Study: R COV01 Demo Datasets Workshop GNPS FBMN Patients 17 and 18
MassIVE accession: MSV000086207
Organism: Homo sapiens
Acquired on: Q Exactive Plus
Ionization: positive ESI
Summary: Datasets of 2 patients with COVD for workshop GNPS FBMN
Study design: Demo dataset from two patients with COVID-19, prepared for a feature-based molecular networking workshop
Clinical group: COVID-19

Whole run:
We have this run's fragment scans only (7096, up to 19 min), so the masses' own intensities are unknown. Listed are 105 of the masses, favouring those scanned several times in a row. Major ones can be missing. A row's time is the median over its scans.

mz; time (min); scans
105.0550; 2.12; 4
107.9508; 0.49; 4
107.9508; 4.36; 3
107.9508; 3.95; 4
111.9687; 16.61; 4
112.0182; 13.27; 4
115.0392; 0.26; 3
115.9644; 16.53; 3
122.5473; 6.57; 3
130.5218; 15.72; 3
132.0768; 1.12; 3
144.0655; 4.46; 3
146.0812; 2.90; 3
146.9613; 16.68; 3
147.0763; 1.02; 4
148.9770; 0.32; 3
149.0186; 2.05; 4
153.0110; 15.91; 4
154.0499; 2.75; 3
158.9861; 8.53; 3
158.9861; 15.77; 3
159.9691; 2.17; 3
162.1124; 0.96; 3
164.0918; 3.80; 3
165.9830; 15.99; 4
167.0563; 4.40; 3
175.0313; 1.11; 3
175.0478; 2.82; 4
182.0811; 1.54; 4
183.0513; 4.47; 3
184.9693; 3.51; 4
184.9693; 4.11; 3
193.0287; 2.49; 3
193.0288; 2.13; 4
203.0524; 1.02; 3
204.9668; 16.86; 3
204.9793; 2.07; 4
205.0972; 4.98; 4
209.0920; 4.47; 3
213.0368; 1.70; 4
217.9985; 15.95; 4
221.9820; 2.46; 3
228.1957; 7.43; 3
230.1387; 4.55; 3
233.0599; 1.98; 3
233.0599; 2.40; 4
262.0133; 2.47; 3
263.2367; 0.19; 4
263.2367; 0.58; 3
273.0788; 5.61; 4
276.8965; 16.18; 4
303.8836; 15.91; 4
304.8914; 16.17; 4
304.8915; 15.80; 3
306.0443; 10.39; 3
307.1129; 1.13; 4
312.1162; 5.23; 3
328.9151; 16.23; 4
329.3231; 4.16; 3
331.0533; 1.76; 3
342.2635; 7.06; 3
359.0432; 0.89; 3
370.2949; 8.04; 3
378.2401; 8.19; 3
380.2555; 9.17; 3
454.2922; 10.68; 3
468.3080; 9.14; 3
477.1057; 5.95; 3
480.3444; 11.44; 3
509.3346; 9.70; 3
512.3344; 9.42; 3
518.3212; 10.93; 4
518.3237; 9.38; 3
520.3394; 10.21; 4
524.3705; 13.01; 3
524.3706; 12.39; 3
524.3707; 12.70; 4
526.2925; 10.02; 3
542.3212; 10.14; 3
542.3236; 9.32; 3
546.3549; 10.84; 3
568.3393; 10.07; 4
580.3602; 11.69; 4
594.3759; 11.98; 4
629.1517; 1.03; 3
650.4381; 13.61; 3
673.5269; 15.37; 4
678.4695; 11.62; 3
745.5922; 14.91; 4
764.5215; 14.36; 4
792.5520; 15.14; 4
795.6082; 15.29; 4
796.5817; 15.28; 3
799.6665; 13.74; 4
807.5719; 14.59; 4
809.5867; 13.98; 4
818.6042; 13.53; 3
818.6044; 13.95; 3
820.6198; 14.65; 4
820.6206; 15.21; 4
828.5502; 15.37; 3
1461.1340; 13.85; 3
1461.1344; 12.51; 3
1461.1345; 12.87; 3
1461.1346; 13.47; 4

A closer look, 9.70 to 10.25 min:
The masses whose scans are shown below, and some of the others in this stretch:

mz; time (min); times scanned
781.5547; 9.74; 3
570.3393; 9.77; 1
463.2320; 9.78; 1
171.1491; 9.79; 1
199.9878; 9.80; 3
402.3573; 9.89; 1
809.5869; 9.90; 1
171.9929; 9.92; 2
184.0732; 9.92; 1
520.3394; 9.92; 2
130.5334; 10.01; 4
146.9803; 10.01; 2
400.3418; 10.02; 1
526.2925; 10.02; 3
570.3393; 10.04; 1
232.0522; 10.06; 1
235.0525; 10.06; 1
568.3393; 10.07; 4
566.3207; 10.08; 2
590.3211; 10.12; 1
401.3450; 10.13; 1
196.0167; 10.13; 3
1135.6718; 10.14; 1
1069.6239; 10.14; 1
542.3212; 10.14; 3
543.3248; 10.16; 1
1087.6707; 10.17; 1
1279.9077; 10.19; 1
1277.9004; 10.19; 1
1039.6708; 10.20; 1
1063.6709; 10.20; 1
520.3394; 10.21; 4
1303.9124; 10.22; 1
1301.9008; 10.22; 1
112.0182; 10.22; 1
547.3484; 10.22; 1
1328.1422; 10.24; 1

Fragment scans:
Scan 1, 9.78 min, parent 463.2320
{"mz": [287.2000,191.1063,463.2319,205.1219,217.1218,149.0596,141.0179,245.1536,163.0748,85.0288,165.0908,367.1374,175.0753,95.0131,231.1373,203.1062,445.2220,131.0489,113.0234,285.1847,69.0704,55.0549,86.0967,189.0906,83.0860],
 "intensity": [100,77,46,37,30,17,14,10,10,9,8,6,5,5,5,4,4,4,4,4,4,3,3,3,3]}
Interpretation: Assigned product ions: 205.1219 C13H17O2+, 191.1063 C12H15O2+, 149.0596 C9H9O2+. Ion formula C25H35O8+; adduct and structure open. Estimated probability 0.97.

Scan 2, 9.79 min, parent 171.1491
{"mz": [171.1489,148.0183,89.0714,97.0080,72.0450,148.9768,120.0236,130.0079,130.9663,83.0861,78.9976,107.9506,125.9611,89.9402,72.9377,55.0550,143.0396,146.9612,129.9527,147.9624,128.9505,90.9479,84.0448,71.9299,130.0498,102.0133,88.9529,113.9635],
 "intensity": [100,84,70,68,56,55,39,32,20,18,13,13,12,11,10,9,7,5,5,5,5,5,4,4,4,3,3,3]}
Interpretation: Peaks explained: 89.0714 C3H9N2O+, 72.0450 C3H6NO+. Likely formula C9H18N2O ([M+H]+, ion C9H19N2O+). Some main peaks are unassigned, so the spectrum may be mixed.

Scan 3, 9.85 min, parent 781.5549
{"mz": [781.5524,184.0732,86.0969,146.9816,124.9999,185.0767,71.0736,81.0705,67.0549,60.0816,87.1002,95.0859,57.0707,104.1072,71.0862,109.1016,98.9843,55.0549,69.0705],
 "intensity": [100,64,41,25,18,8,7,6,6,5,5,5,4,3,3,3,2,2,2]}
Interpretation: By mass alone: 104.1072 C5H14NO+, 95.0859 C7H11+, 86.0969 C5H12N+, 81.0705 C6H9+, 67.0549 C5H7+.

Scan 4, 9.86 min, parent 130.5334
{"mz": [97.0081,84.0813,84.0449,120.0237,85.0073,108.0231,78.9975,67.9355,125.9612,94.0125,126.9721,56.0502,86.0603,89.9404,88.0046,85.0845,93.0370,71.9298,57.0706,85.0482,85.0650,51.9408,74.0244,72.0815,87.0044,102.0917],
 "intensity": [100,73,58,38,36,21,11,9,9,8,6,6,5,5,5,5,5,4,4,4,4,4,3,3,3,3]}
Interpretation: No annotation.

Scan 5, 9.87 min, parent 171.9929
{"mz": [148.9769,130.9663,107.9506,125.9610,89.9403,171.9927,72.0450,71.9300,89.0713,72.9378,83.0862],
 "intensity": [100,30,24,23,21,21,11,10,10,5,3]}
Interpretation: Likely inorganic or metal-containing ion. Estimated probability 0.80.

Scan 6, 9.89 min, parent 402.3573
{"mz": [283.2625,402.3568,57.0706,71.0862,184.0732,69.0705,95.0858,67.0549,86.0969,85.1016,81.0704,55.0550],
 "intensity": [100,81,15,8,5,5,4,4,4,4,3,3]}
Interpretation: Assigned ions: 71.0862 C5H11+, 57.0706 C4H9+. Ion formula C23H48NO4+; adduct and structure open.

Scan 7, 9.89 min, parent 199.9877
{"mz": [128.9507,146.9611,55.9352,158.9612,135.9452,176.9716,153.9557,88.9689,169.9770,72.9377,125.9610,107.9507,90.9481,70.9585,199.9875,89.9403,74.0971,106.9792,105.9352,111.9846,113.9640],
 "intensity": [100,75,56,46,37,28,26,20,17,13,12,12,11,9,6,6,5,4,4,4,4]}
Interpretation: Likely inorganic or metal-containing ion. Estimated probability 0.80.

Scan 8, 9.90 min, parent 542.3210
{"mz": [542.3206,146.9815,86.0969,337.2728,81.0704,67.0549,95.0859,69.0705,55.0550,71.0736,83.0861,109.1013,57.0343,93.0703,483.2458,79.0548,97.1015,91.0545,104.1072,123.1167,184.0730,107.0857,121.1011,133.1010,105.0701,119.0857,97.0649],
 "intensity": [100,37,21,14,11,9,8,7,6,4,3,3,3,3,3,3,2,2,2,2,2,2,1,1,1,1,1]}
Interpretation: Probably LPC 18:2, C26H50NO7P, as [M+Na]+. Estimated probability 0.84.

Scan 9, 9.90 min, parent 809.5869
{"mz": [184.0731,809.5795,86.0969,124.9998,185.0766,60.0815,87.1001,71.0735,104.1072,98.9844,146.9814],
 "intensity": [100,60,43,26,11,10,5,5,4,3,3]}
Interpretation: By mass alone: 86.0969 C5H12N+, 60.0815 C3H10N+.

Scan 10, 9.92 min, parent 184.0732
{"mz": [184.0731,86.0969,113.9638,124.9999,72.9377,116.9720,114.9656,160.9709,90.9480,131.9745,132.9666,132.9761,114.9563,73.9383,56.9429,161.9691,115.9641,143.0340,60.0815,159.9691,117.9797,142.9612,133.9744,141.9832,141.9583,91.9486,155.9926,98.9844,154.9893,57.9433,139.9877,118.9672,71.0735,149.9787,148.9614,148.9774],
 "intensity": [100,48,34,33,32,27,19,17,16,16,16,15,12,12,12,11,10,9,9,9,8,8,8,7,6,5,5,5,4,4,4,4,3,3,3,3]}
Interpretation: Mass differences fit C3H9N to 124.9999, H3PO4 to 86.0969. Peaks explained: 124.9999 C2H6O4P+, 86.0969 C5H12N+. Ion formula C5H15NO4P+; adduct and structure open. Possibly formed in the source. Some main peaks are unassigned, so the spectrum may be mixed.

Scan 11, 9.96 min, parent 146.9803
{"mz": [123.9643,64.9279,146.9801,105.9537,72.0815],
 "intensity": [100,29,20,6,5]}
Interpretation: Probably not a sample metabolite as such: magnesium adduct ion, MgC2H4N2O2Cl+. Estimated probability 0.69.

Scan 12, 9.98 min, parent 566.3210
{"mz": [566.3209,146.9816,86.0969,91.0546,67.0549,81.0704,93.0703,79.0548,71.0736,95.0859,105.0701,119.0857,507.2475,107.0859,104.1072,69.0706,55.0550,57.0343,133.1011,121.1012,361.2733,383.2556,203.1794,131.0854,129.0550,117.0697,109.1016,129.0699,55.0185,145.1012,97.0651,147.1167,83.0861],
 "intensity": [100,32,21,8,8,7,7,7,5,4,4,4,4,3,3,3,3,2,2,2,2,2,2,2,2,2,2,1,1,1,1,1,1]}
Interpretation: Likely formula C28H50NO7P ([M+Na]+, ion C28H50NNaO7P+). Estimated probability 0.96. Class: Glycerophospholipids.

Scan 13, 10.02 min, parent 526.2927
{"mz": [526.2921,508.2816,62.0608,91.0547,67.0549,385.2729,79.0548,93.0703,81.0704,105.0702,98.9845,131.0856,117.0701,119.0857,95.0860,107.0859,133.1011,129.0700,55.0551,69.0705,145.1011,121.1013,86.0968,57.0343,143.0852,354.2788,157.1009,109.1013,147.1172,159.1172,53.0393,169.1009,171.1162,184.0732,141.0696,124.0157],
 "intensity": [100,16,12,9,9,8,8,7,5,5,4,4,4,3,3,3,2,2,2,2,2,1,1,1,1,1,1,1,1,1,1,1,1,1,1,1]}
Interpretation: Ion formula C27H45NO7P+; adduct and structure open. Estimated probability 1.00. Class: Glycerophospholipids.

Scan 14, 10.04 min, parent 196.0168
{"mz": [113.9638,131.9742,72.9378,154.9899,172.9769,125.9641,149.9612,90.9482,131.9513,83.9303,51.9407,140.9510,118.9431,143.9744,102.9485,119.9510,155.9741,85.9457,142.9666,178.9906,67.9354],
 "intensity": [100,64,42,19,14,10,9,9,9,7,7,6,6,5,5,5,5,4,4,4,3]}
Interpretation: Likely inorganic or metal-containing ion. Estimated probability 0.80.

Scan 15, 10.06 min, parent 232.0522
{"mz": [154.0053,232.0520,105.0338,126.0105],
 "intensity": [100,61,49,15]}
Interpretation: Mass differences fit C6H6 to 154.0053. Tentatively 2-Amino-5-chlorobenzophenone, Nc1ccc(Cl)cc1C(=O)c1ccccc1 or a related isomer (C13H10ClNO, [M+H]+). Estimated probability 0.52. Class: Benzene and substituted derivatives.
Ranked candidates for C13H10ClNO [M+H]+: 2-Amino-5-chlorobenzophenone, Nc1ccc(Cl)cc1C(=O)c1ccccc1: 45%; (2-amino-4-chlorophenyl)-phenylmethanone, Nc1cc(Cl)ccc1C(=O)c1ccccc1: 4%; other: 51%

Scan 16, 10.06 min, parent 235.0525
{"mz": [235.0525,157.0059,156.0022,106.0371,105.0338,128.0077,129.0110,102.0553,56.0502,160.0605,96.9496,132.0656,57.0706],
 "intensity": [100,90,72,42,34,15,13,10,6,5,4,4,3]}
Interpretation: Mass differences fit C6H6 to 157.0059.

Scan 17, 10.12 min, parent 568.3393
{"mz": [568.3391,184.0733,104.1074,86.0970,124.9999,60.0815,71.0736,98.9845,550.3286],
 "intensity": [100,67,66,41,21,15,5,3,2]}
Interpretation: Assigned ions: 184.0733 C5H15NO4P+, 104.1074 C5H14NO+, 86.0970 C5H12N+. Lipid: LPC 22:6 (C30H50NO7P, [M+H]+).

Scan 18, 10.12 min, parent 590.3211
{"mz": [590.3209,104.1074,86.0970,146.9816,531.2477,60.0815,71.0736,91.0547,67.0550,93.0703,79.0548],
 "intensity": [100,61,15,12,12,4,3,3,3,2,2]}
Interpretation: Elutes with scan 17, and the two masses fit one molecule, C30H50NO7P, as [M+H]+ there and [M+Na]+ here. A weak lead: LPC 22:6, C30H50NO7P, [M+Na]+. Estimated probability 0.70.

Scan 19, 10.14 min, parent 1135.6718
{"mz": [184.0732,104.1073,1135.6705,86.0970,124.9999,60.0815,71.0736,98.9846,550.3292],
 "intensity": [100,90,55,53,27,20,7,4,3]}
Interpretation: Elutes with scan 17, and the two masses fit one molecule, C30H50NO7P, as [M+H]+ there and [2M+H]+ here. The ion is then C60H101N2O14P2+.

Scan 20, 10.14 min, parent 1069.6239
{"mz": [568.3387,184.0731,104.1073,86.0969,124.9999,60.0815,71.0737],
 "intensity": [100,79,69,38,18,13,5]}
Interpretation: By mass alone: 104.1073 C5H14NO+, 86.0969 C5H12N+. Often a marker: 104.1073 (choline); isomers are possible.

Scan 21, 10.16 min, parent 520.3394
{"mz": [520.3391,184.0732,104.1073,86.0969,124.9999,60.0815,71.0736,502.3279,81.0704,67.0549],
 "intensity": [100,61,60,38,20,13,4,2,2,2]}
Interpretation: This mass peaks at the same time as that of scan 8, and the two masses fit one molecule, C26H50NO7P, as [M+Na]+ there and [M+H]+ here. Lipid: LPC 18:2 (C26H50NO7P, [M+H]+).

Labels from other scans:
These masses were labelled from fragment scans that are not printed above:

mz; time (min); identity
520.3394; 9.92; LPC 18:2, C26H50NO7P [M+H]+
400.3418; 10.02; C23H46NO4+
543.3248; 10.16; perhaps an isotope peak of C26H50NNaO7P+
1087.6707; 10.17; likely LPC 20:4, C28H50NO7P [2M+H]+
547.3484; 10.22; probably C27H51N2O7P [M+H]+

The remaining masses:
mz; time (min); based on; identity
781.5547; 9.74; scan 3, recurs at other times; unknown (perhaps background, or a peak's tail)
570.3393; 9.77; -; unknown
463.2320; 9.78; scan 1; C25H35O8+
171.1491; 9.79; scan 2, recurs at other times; probably C9H18N2O [M+H]+ (the spectrum may be mixed) (perhaps background, or a peak's tail)
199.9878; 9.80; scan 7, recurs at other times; probably an inorganic or metal-containing ion (perhaps background, or a peak's tail)
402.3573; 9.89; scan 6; probably C23H48NO4+
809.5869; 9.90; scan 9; unknown
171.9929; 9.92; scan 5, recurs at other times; probably an inorganic or metal-containing ion (perhaps background, or a peak's tail)
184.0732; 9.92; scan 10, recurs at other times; probably C5H15NO4P+ (the spectrum may be mixed) (perhaps background, or a peak's tail)
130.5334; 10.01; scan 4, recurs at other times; unknown (perhaps background, or a peak's tail)
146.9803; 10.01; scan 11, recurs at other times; probably a magnesium adduct ion (perhaps background, or a peak's tail)
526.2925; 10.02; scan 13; C27H45NO7P+
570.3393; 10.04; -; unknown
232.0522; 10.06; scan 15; tentatively 2-Amino-5-chlorobenzophenone or an isomer, C13H10ClNO [M+H]+
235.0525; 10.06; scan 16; unknown
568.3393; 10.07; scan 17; LPC 22:6, C30H50NO7P [M+H]+
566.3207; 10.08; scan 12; probably C28H50NO7P [M+Na]+
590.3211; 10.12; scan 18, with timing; probably [M+Na]+ of the molecule that gives 568.3393 (LPC 22:6)
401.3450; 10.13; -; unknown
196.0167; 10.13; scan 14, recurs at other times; probably an inorganic or metal-containing ion (perhaps background, or a peak's tail)
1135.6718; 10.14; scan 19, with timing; probably [2M+H]+ of the molecule that gives 568.3393 (LPC 22:6)
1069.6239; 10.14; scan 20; unknown
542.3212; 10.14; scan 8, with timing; probably [M+Na]+ of the molecule that gives 520.3394 (LPC 18:2)
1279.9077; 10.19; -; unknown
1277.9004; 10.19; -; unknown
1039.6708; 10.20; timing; probably [2M+H]+ of the molecule that gives 520.3394 (LPC 18:2)
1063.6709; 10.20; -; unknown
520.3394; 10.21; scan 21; LPC 18:2, C26H50NO7P [M+H]+
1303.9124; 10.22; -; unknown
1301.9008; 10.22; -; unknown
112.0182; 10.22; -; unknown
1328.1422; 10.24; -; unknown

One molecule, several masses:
- At 10.07 min, 3 masses probably come from one molecule, LPC 22:6 (C30H50NO7P): 568.3393 [M+H]+, 590.3211 [M+Na]+ and 1135.6718 [2M+H]+.
- At 10.21 min, 3 masses probably come from one molecule, LPC 18:2 (C26H50NO7P): 520.3394 [M+H]+, 542.3212 [M+Na]+ and 1039.6708 [2M+H]+.